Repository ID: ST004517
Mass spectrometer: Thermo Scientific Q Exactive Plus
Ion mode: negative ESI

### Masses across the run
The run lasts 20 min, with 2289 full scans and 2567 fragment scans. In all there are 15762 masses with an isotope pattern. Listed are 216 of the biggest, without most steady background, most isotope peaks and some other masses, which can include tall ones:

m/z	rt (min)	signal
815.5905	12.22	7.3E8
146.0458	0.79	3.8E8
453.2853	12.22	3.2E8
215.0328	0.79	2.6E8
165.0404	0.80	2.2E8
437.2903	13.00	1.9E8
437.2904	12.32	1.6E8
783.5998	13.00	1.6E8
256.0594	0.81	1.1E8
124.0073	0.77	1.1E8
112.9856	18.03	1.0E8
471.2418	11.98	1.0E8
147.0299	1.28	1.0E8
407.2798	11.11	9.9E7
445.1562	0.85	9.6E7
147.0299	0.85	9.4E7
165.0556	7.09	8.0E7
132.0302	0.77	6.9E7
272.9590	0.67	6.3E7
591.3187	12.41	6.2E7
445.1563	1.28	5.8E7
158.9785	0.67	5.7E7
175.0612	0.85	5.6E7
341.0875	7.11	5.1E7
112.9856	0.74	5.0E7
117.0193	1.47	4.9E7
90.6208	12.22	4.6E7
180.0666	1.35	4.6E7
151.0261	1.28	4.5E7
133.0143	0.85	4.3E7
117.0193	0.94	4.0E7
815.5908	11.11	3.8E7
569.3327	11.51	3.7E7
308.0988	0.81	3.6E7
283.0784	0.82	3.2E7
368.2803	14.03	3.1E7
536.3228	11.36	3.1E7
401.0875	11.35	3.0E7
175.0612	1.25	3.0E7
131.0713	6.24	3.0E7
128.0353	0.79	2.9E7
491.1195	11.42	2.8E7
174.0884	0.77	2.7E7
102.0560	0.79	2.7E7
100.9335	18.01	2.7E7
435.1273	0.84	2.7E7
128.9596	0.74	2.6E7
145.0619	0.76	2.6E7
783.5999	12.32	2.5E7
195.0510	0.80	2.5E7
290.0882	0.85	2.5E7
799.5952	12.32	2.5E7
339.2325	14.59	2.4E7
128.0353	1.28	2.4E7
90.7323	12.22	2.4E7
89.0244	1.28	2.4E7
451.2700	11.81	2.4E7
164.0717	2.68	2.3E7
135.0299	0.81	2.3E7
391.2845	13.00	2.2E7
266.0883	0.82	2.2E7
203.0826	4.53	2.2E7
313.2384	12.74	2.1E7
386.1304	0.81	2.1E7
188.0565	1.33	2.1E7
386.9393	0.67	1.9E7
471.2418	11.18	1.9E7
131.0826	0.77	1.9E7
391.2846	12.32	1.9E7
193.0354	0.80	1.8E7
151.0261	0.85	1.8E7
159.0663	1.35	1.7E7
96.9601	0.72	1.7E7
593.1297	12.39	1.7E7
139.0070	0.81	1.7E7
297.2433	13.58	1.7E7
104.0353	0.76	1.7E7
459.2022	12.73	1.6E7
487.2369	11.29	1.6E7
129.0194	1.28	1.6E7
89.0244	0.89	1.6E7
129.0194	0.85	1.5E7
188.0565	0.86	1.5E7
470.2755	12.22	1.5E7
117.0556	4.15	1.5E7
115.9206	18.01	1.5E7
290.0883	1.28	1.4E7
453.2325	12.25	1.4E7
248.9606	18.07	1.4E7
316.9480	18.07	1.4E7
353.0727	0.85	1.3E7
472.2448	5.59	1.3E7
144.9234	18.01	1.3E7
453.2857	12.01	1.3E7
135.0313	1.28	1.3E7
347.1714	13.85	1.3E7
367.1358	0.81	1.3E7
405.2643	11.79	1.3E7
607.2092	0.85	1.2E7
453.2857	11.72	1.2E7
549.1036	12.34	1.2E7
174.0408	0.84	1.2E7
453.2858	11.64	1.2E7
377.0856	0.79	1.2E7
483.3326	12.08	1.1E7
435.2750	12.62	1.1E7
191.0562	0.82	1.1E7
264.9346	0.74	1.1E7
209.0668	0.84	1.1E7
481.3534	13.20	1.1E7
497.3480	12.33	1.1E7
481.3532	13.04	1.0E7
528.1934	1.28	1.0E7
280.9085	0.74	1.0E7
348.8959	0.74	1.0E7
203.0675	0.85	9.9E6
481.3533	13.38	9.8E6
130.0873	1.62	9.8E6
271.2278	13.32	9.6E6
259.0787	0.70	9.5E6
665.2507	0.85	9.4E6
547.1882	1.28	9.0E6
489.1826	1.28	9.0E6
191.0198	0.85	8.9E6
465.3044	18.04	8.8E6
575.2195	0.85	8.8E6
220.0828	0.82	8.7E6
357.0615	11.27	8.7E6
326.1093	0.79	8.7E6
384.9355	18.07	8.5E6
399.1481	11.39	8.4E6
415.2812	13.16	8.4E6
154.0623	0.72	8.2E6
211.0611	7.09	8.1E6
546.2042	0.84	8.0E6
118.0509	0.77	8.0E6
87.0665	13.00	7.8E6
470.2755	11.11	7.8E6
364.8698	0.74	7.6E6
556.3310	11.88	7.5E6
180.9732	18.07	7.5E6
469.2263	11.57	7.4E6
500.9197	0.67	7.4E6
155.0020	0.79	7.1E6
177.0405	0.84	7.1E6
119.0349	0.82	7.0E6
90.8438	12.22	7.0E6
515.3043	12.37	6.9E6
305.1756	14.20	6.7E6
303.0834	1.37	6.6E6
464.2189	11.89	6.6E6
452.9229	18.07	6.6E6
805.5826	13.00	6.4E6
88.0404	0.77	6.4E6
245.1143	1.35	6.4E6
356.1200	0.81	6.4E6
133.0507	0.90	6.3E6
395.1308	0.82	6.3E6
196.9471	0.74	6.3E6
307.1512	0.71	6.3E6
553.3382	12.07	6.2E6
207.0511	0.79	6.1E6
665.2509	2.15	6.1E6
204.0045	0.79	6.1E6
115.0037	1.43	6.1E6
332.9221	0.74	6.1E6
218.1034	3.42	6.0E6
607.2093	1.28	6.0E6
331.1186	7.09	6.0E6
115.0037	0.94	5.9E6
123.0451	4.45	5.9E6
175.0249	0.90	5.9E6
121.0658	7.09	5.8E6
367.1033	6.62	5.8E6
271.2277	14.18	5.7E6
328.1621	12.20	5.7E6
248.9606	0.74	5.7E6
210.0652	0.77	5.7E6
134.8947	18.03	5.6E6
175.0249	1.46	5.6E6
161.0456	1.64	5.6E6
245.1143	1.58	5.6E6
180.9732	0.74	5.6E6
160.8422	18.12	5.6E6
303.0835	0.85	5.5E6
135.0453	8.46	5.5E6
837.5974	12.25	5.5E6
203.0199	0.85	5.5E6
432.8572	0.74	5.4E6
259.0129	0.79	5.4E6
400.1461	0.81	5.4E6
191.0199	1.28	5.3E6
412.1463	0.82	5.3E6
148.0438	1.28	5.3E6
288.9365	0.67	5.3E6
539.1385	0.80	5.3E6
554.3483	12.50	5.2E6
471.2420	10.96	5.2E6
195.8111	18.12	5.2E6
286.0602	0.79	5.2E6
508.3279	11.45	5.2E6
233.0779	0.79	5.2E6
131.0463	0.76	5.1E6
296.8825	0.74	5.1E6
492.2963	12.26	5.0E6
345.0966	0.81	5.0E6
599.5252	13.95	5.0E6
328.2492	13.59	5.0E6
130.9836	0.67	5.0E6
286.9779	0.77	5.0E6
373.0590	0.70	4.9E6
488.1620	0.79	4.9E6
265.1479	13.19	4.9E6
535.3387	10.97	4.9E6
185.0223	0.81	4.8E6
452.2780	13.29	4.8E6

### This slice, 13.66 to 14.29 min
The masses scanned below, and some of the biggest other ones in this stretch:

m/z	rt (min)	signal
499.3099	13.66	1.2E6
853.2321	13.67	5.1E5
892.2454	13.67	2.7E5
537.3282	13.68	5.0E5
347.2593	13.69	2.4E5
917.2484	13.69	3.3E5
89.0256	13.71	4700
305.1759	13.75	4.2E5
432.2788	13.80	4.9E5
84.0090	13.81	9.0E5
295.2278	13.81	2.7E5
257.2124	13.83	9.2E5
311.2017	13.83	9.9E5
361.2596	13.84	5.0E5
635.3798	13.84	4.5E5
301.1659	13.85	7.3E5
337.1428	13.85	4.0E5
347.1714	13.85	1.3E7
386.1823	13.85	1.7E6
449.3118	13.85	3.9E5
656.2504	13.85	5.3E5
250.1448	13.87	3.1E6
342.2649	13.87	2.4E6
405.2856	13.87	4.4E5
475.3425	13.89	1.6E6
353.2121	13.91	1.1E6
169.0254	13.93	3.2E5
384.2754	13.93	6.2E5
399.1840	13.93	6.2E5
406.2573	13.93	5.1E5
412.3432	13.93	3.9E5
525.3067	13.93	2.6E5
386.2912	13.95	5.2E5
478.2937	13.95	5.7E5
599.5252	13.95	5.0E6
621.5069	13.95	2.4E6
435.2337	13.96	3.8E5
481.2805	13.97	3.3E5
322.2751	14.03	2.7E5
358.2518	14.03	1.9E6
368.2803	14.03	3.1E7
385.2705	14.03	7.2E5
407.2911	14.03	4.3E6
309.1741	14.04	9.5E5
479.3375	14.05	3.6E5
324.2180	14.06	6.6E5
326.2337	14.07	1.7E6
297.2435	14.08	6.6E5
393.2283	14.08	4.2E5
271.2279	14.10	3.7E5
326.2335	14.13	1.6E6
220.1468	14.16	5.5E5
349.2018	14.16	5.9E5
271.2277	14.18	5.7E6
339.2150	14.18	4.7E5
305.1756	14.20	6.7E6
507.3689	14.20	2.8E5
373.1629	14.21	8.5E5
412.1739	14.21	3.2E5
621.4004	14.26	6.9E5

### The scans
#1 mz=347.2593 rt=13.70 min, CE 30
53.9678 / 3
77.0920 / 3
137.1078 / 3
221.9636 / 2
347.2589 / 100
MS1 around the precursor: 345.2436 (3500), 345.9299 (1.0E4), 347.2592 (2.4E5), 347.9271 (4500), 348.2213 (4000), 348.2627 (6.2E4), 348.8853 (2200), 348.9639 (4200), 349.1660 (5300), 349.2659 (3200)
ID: Ion formula probably C22H35O3-.

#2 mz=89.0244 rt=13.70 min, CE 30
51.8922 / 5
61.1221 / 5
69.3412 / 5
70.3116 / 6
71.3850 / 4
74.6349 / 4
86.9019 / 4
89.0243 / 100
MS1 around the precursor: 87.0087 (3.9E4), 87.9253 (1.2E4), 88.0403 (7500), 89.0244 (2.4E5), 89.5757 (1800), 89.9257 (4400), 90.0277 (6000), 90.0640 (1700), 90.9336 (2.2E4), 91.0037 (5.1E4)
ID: The ion is C3H5O3-. A better scan would help confirm this.

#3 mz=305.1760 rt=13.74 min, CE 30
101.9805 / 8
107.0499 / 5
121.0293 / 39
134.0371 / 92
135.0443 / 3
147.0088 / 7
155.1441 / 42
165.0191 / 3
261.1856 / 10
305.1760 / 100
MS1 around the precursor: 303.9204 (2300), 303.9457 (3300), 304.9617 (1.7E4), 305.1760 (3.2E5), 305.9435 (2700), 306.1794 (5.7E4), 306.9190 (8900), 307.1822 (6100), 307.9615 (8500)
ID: Likely Decyl hydrogen phthalate, CCCCCCCCCCOC(=O)c1ccccc1C(=O)O or a close isomer (C18H26O4, [M-H]-). Confidence 0.80. Likely class: Benzene and substituted derivatives.
Ranked candidates for C18H26O4 [M-H]-: Monoisodecyl phthalate, CC(C)CCCCCCCOC(=O)c1ccccc1C(=O)O: 7%; Decyl hydrogen phthalate, CCCCCCCCCCOC(=O)c1ccccc1C(=O)O: 7%; none of these: 86%
Peaks: 107.0499: C7H7O- (loss of C11H18O3); 121.0293: C7H5O2- (loss of C11H20O2); 134.0371: C8H6O2-•; 155.1441: C10H19O- (loss of C8H6O3); 261.1856: C17H25O2- (loss of CO2); 305.1760: C18H25O4- (precursor)

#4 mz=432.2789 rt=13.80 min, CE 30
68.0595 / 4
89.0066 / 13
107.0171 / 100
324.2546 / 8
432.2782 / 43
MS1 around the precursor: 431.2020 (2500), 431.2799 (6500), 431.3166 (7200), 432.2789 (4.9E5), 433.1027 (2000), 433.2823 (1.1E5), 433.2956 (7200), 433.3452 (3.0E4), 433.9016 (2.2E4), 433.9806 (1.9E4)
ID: Ion C22H42NO5S-, likely [M-H]- of C22H43NO5S; structure open. Confidence 0.97.
Ranked candidates for C22H43NO5S [M-H]-: CCCCCCCCCCCCCCCC(=O)NC(CSCC(O)CO)C(=O)O: 49%; CCCCCCCCCCCCCCCC(=O)NC(CSC(CO)CO)C(=O)O: 6%; none of these: 45%
Peaks: 89.0066: C3H5OS-; 107.0171: C3H7O2S-; 324.2546: C19H34NO3- (loss of C3H8O2S); 432.2782: C22H42NO5S- (precursor)

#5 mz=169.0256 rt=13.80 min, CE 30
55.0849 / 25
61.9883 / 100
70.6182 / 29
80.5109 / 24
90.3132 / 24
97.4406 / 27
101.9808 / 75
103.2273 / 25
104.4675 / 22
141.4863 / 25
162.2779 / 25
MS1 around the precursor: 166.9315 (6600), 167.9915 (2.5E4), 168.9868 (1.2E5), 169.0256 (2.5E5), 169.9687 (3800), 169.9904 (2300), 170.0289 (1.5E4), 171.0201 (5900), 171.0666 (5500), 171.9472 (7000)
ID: Ion formula probably C6H5N2O4-. A better scan would help confirm this. Some main peaks are unassigned, so the spectrum may be mixed.

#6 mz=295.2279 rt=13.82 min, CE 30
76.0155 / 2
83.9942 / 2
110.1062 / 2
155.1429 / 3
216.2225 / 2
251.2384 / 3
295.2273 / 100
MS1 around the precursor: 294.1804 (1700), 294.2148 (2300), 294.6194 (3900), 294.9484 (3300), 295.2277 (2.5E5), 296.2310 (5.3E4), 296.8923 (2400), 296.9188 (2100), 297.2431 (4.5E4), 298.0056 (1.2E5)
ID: Ion formula probably C18H31O3-.

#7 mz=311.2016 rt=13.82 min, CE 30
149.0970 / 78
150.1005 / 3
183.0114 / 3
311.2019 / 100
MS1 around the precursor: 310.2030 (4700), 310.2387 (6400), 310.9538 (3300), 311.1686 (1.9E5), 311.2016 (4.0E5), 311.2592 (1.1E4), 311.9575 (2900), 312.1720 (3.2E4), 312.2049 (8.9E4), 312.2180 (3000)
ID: Ion C21H27O2-, likely [M-H]- of C21H28O2; structure open. Confidence 1.00. Likely class: Benzene and substituted derivatives.
Ranked candidates for C21H28O2 [M-H]-: 4-tert-butyl-2-[(5-tert-butyl-2-hydroxyphenyl)methyl]phenol, CC(C)(C)c1ccc(O)c(Cc2cc(C(C)(C)C)ccc2O)c1: 13%; Cc1ccc(C(C)C)c(O)c1Cc1c(C)ccc(C(C)C)c1O: 9%; 2-tert-butyl-6-[(3-tert-butyl-2-hydroxyphenyl)methyl]phenol, CC(C)(C)c1cccc(Cc2cccc(C(C)(C)C)c2O)c1O: 5%; 4-butan-2-yl-2-[(5-butan-2-yl-2-hydroxyphenyl)methyl]phenol, CCC(C)c1ccc(O)c(Cc2cc(C(C)CC)ccc2O)c1: 4%; Cc1cc(Cc2cc(C)c(C(C)C)cc2O)c(O)cc1C(C)C: 3%; none of these: 66%
Peaks: 149.0970: C10H13O- (loss of C11H14O); 311.2019: C21H27O2- (precursor)

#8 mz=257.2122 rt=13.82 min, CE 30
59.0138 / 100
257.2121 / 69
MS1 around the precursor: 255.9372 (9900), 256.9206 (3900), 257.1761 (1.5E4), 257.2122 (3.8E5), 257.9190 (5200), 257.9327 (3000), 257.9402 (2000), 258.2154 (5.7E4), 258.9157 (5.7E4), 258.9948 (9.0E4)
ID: Ion C15H29O3-, likely [M-H]- of C15H30O3; structure open. Confidence 0.88.
Ranked candidates for C15H30O3 [M-H]-: Pentadecanoic acid, 3-hydroxy-, (S)-, CCCCCCCCCCCCC(O)CC(=O)O: 16%; 3-hydroxy-3,7,11-trimethyldodecanoic acid, CC(C)CCCC(C)CCCC(C)(O)CC(=O)O: 8%; none of these: 76%
Peaks: 59.0138: C2H3O2- (loss of C13H26O); 257.2121: C15H29O3- (precursor)

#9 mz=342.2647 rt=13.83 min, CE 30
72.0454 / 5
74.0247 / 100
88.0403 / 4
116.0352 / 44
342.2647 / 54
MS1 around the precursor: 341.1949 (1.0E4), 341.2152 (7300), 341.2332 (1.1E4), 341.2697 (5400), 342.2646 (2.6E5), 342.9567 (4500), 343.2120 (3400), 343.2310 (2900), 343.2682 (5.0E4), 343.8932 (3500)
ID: Ion C19H36NO4-, likely [M-H]- of C19H37NO4; structure open. Confidence 1.00. Likely class: Carboxylic acids and derivatives.
Peaks: 72.0454: C3H6NO-; 74.0247: C2H4NO2-; 88.0403: C3H6NO2-; 116.0352: C4H6NO3-; 342.2647: C19H36NO4- (precursor)

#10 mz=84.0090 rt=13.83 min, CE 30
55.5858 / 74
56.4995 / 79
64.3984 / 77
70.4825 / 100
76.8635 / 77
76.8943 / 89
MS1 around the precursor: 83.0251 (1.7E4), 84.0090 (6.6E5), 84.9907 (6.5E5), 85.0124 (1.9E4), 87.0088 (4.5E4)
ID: Ion formula probably C3H2NO2-. May be an in-source fragment. Some main peaks are unassigned, so the spectrum may be mixed.

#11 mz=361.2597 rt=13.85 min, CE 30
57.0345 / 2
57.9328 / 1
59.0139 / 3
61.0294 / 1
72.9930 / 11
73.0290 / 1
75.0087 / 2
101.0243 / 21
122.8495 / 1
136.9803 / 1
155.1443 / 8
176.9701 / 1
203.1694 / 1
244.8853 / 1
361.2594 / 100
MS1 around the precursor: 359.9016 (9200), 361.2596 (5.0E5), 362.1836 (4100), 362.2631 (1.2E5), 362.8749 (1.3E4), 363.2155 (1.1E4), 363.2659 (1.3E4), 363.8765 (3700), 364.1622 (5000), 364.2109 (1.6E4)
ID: Ion C19H37O6-, likely [M-H]- of C19H38O6; structure open. Confidence 0.99. Likely class: Carboxylic acids and derivatives.
Ranked candidates for C19H38O6 [M-H]-: 2-[2-[2-(2-undecoxyethoxy)ethoxy]ethoxy]acetic acid, CCCCCCCCCCCOCCOCCOCCOCC(=O)O: 15%; CCCCCCCCCCOCCCOCCOCCOCC(=O)O (in silico): 14%; none of these: 71%
Peaks: 57.0345: C3H5O-; 59.0139: C2H3O2-; 61.0294: C2H5O2-; 72.9930: C2HO3-; 73.0290: C3H5O2-; 75.0087: C2H3O3-; 101.0243: C4H5O3-; 155.1443: C10H19O-; 361.2594: C19H37O6- (precursor)

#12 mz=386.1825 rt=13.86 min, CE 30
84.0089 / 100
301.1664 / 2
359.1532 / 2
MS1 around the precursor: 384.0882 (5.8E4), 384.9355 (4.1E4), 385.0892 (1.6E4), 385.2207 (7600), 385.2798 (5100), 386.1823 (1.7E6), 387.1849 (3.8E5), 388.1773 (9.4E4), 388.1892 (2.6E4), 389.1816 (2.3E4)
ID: Ion formula probably C18H28NO8-. Confidence 0.52.
Peaks: 84.0089: C3H2NO2-

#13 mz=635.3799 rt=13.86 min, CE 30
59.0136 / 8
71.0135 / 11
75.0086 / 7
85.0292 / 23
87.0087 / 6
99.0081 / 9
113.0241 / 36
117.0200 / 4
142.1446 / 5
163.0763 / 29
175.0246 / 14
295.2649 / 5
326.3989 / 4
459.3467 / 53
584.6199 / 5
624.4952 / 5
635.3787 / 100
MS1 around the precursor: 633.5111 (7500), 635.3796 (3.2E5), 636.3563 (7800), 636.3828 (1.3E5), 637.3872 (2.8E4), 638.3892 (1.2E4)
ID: The ion is C35H55O10-. Confidence 1.00.
Peaks: 59.0136: C2H3O2-; 71.0135: C3H3O2-; 75.0086: C2H3O3-; 85.0292: C4H5O2-; 87.0087: C3H3O3-; 99.0081: C4H3O3-; 113.0241: C5H5O3-; 117.0200: C4H5O4-; 163.0763: C10H11O2-; 175.0246: C6H7O6-; 295.2649: C19H35O2-; 459.3467: C29H47O4- (loss of C6H8O6); 635.3787: C35H55O10- (precursor)

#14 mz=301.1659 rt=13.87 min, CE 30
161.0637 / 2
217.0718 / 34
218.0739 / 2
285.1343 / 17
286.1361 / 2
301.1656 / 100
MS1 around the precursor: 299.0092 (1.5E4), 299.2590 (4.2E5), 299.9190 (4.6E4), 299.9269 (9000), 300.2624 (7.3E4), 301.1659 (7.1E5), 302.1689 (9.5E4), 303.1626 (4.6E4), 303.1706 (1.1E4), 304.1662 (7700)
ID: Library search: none. Tentative formulas, best first: C15H25O6-, score 0.87. Top candidate: [M-H]- of C15H26O6. If C15H25O6-: assigned ions: 285.1343 C14H21O6-, 217.0718 C9H13O6-.

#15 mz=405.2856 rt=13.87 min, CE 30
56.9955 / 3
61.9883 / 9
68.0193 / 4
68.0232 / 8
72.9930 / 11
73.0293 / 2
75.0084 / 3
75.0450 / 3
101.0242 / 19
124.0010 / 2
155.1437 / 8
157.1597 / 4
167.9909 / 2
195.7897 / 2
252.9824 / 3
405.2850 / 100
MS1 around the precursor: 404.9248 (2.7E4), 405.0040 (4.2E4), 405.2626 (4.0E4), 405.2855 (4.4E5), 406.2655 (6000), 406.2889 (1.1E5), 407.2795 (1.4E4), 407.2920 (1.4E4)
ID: The ion is C21H41O7-. Confidence 0.99. Likely class: Carboxylic acids and derivatives.
Peaks: 72.9930: C2HO3-; 73.0293: C3H5O2-; 75.0084: C2H3O3-; 75.0450: C3H7O2-; 101.0242: C4H5O3-; 155.1437: C10H19O-; 157.1597: C10H21O-; 405.2850: C21H41O7- (precursor)

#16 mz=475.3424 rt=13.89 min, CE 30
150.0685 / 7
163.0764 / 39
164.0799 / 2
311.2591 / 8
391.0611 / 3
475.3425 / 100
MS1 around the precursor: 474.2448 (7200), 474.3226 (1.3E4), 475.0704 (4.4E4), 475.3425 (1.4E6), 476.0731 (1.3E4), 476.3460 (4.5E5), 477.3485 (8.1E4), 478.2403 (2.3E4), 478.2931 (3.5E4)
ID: The ion is C29H47O5-. Confidence 1.00. Likely class: Prenol lipids.
Peaks: 150.0685: C9H10O2-•; 163.0764: C10H11O2-; 311.2591: C19H35O3- (loss of C10H12O2); 475.3425: C29H47O5- (precursor)

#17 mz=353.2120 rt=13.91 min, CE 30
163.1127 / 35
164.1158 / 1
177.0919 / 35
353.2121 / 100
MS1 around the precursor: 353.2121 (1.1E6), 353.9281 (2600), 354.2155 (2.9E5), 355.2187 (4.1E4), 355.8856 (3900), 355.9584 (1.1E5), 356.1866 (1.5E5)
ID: Ion C23H29O3-, likely [M-H]- of C23H30O3; structure open. Confidence 1.00. Likely class: Benzene and substituted derivatives.
Ranked candidates for C23H30O3 [M-H]-: Cc1cc(Cc2cc(C)cc(C(C)(C)C=O)c2O)c(O)c(C(C)(C)C)c1 (in silico): 10%; Cc1cc(C(C)(C)C)cc(Cc2cc(C(C)(C)C)cc(C=O)c2O)c1O: 9%; Cc1cc(Cc2cc(C=O)cc(C(C)(C)C)c2O)c(O)c(C(C)(C)C)c1 (in silico): 4%; bis(3-tert-butyl-2-hydroxy-5-methylphenyl)methanone, Cc1cc(C(=O)c2cc(C)cc(C(C)(C)C)c2O)c(O)c(C(C)(C)C)c1: 3%; none of these: 74%
Peaks: 163.1127: C11H15O- (loss of C12H14O2); 177.0919: C11H13O2- (loss of C12H16O); 353.2121: C23H29O3- (precursor)

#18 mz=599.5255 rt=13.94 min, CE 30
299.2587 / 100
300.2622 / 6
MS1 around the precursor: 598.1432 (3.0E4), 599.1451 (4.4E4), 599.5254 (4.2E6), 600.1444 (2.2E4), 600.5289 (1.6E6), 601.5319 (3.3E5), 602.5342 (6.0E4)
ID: The ion is C36H71O6-. Confidence 0.99. Likely class: Fatty Acyls.
Peaks: 299.2587: C18H35O3-

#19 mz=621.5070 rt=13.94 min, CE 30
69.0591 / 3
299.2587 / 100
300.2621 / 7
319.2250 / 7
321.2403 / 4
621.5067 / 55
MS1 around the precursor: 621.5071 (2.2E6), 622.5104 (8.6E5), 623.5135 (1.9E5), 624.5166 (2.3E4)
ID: The ion is C36H70NaO6-. This ion alone may not settle the call. Confidence 0.97.
Peaks: 299.2587: C18H35O3-; 319.2250: C18H32NaO3-; 321.2403: C18H34NaO3-; 621.5067: C36H70NaO6- (precursor)

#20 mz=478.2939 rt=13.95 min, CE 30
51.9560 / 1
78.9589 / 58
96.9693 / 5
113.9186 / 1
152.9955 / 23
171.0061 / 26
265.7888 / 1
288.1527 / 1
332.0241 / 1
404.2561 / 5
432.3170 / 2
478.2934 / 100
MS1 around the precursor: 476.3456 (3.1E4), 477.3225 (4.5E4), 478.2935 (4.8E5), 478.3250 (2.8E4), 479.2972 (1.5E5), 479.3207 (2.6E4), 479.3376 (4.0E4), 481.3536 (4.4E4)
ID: Ion C23H45NO7P-, likely [M-H]- of C23H46NO7P; structure open. Confidence 0.92. Likely class: Glycerophospholipids. A better scan would help confirm this.
Ranked candidates for C23H46NO7P [M-H]-: GP-NAE 18:1, CCCCCCCCC=CCCCCCCCC(=O)NCCOP(=O)(O)OCC(O)CO: 44%; CCCCCCCCC=CCCCCCCCC(=O)C(CN)OP(=O)(O)OCC(O)CO: 8%; none of these: 48%
Peaks: 78.9589: O3P-; 96.9693: H2O4P-; 152.9955: C3H6O5P-; 171.0061: C3H8O6P-; 404.2561: C20H39NO5P- (loss of C3H6O2); 478.2934: C23H45NO7P- (precursor)

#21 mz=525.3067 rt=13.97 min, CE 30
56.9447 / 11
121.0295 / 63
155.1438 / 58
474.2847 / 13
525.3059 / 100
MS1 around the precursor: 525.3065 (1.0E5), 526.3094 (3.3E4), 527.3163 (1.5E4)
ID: Ion formula probably C28H45O9-. Confidence 0.68.
Peaks: 121.0295: C7H5O2-; 155.1438: C10H19O-; 525.3059: C28H45O9- (precursor)

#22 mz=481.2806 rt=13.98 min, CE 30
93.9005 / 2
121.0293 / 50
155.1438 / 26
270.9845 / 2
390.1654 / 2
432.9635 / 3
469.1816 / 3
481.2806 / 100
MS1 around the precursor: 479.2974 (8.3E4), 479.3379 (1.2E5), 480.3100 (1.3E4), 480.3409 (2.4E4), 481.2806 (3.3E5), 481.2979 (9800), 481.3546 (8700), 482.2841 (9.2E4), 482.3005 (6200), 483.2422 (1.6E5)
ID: The ion is C26H41O8-. Confidence 0.91.
Ranked candidates for C26H42O8 [M-H]-: CCCCCCCCCCOCCOCCOCCOCCOC(=O)c1ccccc1C(=O)O: 17%; none of these: 83%
Peaks: 121.0293: C7H5O2-; 155.1438: C10H19O-; 481.2806: C26H41O8- (precursor)

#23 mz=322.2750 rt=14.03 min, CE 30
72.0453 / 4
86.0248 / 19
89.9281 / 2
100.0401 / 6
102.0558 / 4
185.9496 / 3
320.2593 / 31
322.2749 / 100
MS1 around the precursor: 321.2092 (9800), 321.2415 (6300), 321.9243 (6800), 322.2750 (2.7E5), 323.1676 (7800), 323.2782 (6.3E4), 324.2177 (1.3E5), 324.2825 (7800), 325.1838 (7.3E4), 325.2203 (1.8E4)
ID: The ion is C20H36NO2-. Confidence 1.00.
Peaks: 72.0453: C3H6NO-; 86.0248: C3H4NO2-; 100.0401: C4H6NO2-; 102.0558: C4H8NO2-; 322.2749: C20H36NO2- (precursor)

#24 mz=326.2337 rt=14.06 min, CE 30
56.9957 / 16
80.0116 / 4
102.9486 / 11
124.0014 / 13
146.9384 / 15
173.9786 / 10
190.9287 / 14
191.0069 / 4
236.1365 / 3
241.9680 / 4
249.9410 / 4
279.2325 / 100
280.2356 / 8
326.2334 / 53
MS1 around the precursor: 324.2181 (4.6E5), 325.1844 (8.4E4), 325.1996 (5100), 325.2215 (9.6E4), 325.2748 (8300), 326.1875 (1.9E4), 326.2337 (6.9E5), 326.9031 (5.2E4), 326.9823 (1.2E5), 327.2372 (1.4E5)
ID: Ion C18H32NO4-, likely [M-H]- of C18H33NO4; structure open.

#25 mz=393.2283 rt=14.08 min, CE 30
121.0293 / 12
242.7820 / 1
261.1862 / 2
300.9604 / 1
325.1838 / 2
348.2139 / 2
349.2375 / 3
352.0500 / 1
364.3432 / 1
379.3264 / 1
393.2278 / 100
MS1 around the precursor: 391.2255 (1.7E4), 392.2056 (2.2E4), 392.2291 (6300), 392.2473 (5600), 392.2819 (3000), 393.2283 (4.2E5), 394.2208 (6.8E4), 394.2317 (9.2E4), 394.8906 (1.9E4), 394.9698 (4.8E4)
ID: Ion formula probably C22H33O6-. A better scan would help confirm this. Confidence 0.81.
Peaks: 121.0293: C7H5O2-; 261.1862: C17H25O2- (loss of C5H8O4); 349.2375: C21H33O4- (loss of CO2); 393.2278: C22H33O6- (precursor)

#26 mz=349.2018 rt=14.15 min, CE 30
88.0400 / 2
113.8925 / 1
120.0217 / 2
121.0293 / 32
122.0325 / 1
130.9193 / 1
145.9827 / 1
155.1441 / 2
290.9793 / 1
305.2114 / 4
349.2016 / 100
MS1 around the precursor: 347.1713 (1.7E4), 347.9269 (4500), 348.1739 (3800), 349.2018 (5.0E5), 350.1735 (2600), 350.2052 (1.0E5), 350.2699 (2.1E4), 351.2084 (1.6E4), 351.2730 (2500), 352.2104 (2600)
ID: Ion C20H29O5-, likely [M-H]- of C20H30O5; structure open. Confidence 0.80. Likely class: Benzene and substituted derivatives.
Ranked candidates for C20H30O5 [M-H]-: CCCCCCCCCCOCCOC(=O)c1ccc(C(=O)O)cc1 (in silico): 14%; none of these: 86%
Peaks: 121.0293: C7H5O2-; 155.1441: C10H19O- (loss of C10H10O4); 305.2114: C19H29O3- (loss of CO2); 349.2016: C20H29O5- (precursor)

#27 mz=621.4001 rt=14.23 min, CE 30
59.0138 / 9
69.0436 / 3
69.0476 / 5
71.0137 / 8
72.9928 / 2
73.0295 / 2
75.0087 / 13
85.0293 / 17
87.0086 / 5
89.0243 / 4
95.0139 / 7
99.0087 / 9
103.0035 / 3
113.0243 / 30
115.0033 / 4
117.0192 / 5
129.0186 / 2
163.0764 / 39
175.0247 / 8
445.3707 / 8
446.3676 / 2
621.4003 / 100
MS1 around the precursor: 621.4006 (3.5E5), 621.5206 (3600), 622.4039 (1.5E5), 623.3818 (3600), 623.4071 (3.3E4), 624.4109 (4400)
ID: Ion C35H57O9-, likely [M-H]- of C35H58O9; structure open. Confidence 0.96.
Peaks: 59.0138: C2H3O2-; 71.0137: C3H3O2-; 72.9928: C2HO3-; 73.0295: C3H5O2-; 75.0087: C2H3O3-; 85.0293: C4H5O2-; 87.0086: C3H3O3-; 89.0243: C3H5O3-; 95.0139: C5H3O2-; 99.0087: C4H3O3-; 103.0035: C3H3O4-; 113.0243: C5H5O3-; 115.0033: C4H3O4-; 117.0192: C4H5O4-; 129.0186: C5H5O4-; 163.0764: C10H11O2-; 175.0247: C6H7O6-; 621.4003: C35H57O9- (precursor)

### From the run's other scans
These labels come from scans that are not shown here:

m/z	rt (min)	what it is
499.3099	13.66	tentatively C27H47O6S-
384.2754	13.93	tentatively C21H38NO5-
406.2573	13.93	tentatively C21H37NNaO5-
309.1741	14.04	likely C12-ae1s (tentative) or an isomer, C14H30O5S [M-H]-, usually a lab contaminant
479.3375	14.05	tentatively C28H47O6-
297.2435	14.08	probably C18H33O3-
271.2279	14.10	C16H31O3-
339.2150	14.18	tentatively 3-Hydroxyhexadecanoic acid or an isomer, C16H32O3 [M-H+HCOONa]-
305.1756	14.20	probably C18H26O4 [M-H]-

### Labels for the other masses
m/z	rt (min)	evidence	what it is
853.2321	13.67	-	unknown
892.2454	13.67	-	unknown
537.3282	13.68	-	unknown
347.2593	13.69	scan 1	tentatively C22H35O3-
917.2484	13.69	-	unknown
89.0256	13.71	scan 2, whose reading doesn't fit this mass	unknown
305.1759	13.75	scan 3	likely Decyl hydrogen phthalate or an isomer, C18H26O4 [M-H]-, usually a lab contaminant
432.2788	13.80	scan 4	probably C22H43NO5S [M-H]-
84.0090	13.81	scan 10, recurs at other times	tentatively C3H2NO2- (the spectrum may be mixed) (perhaps background, or a peak's tail)
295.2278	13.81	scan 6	tentatively C18H31O3-
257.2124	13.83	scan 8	probably C15H30O3 [M-H]-
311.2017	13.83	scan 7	probably C21H28O2 [M-H]-
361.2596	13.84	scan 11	probably C19H38O6 [M-H]-
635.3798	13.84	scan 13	C35H55O10-
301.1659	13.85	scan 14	unknown
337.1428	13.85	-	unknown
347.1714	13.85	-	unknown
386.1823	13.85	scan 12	tentatively C18H28NO8-
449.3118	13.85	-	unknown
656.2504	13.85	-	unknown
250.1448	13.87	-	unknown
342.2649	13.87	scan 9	probably C19H37NO4 [M-H]-
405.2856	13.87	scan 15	C21H41O7-
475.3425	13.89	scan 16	C29H47O5-
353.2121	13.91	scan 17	probably C23H30O3 [M-H]-
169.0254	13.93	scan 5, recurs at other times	tentatively C6H5N2O4- (the spectrum may be mixed) (perhaps background, or a peak's tail)
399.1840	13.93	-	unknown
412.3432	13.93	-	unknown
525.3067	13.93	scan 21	tentatively C28H45O9-
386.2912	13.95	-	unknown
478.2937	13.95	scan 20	probably C23H46NO7P [M-H]-
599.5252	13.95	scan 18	C36H71O6-
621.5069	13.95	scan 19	probably C36H70NaO6-
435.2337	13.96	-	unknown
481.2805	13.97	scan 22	C26H41O8-
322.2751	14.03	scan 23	C20H36NO2-, which with 368.2803, 358.2518 and 385.2705 fits [M-H]- of C20H37NO2
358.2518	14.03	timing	probably [M+Cl]- of the molecule that gives 322.2751 (C20H37NO2)
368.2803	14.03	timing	probably [M+HCOO]- of the molecule that gives 322.2751 (C20H37NO2)
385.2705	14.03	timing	probably [M+NO3]- of the molecule that gives 322.2751 (C20H37NO2)
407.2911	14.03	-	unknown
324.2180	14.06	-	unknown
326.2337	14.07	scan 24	probably C18H33NO4 [M-H]-
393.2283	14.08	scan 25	tentatively C22H33O6-
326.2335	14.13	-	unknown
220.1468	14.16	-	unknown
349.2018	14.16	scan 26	probably C20H30O5 [M-H]-
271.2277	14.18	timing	probably [M-H]- of the molecule that gives 339.2150 (tentatively 3-Hydroxyhexadecanoic acid or an isomer)
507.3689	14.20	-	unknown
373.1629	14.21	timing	probably [M-H+HCOONa]- of the molecule that gives 305.1756 (C18H26O4)
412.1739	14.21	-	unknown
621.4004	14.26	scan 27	probably C35H58O9 [M-H]-

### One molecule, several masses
- At 14.03 min, 4 masses probably come from one molecule, C20H37NO2: 322.2751 [M-H]-, 368.2803 [M+HCOO]-, 358.2518 [M+Cl]- and 385.2705 [M+NO3]-.
- At 14.18 min, 2 masses probably come from one molecule, tentatively 3-Hydroxyhexadecanoic acid or an isomer (C16H32O3): 339.2150 [M-H+HCOONa]- and 271.2277 [M-H]-.
- At 14.20 min, 2 masses probably come from one molecule, C18H26O4: 305.1756 [M-H]- and 373.1629 [M-H+HCOONa]-.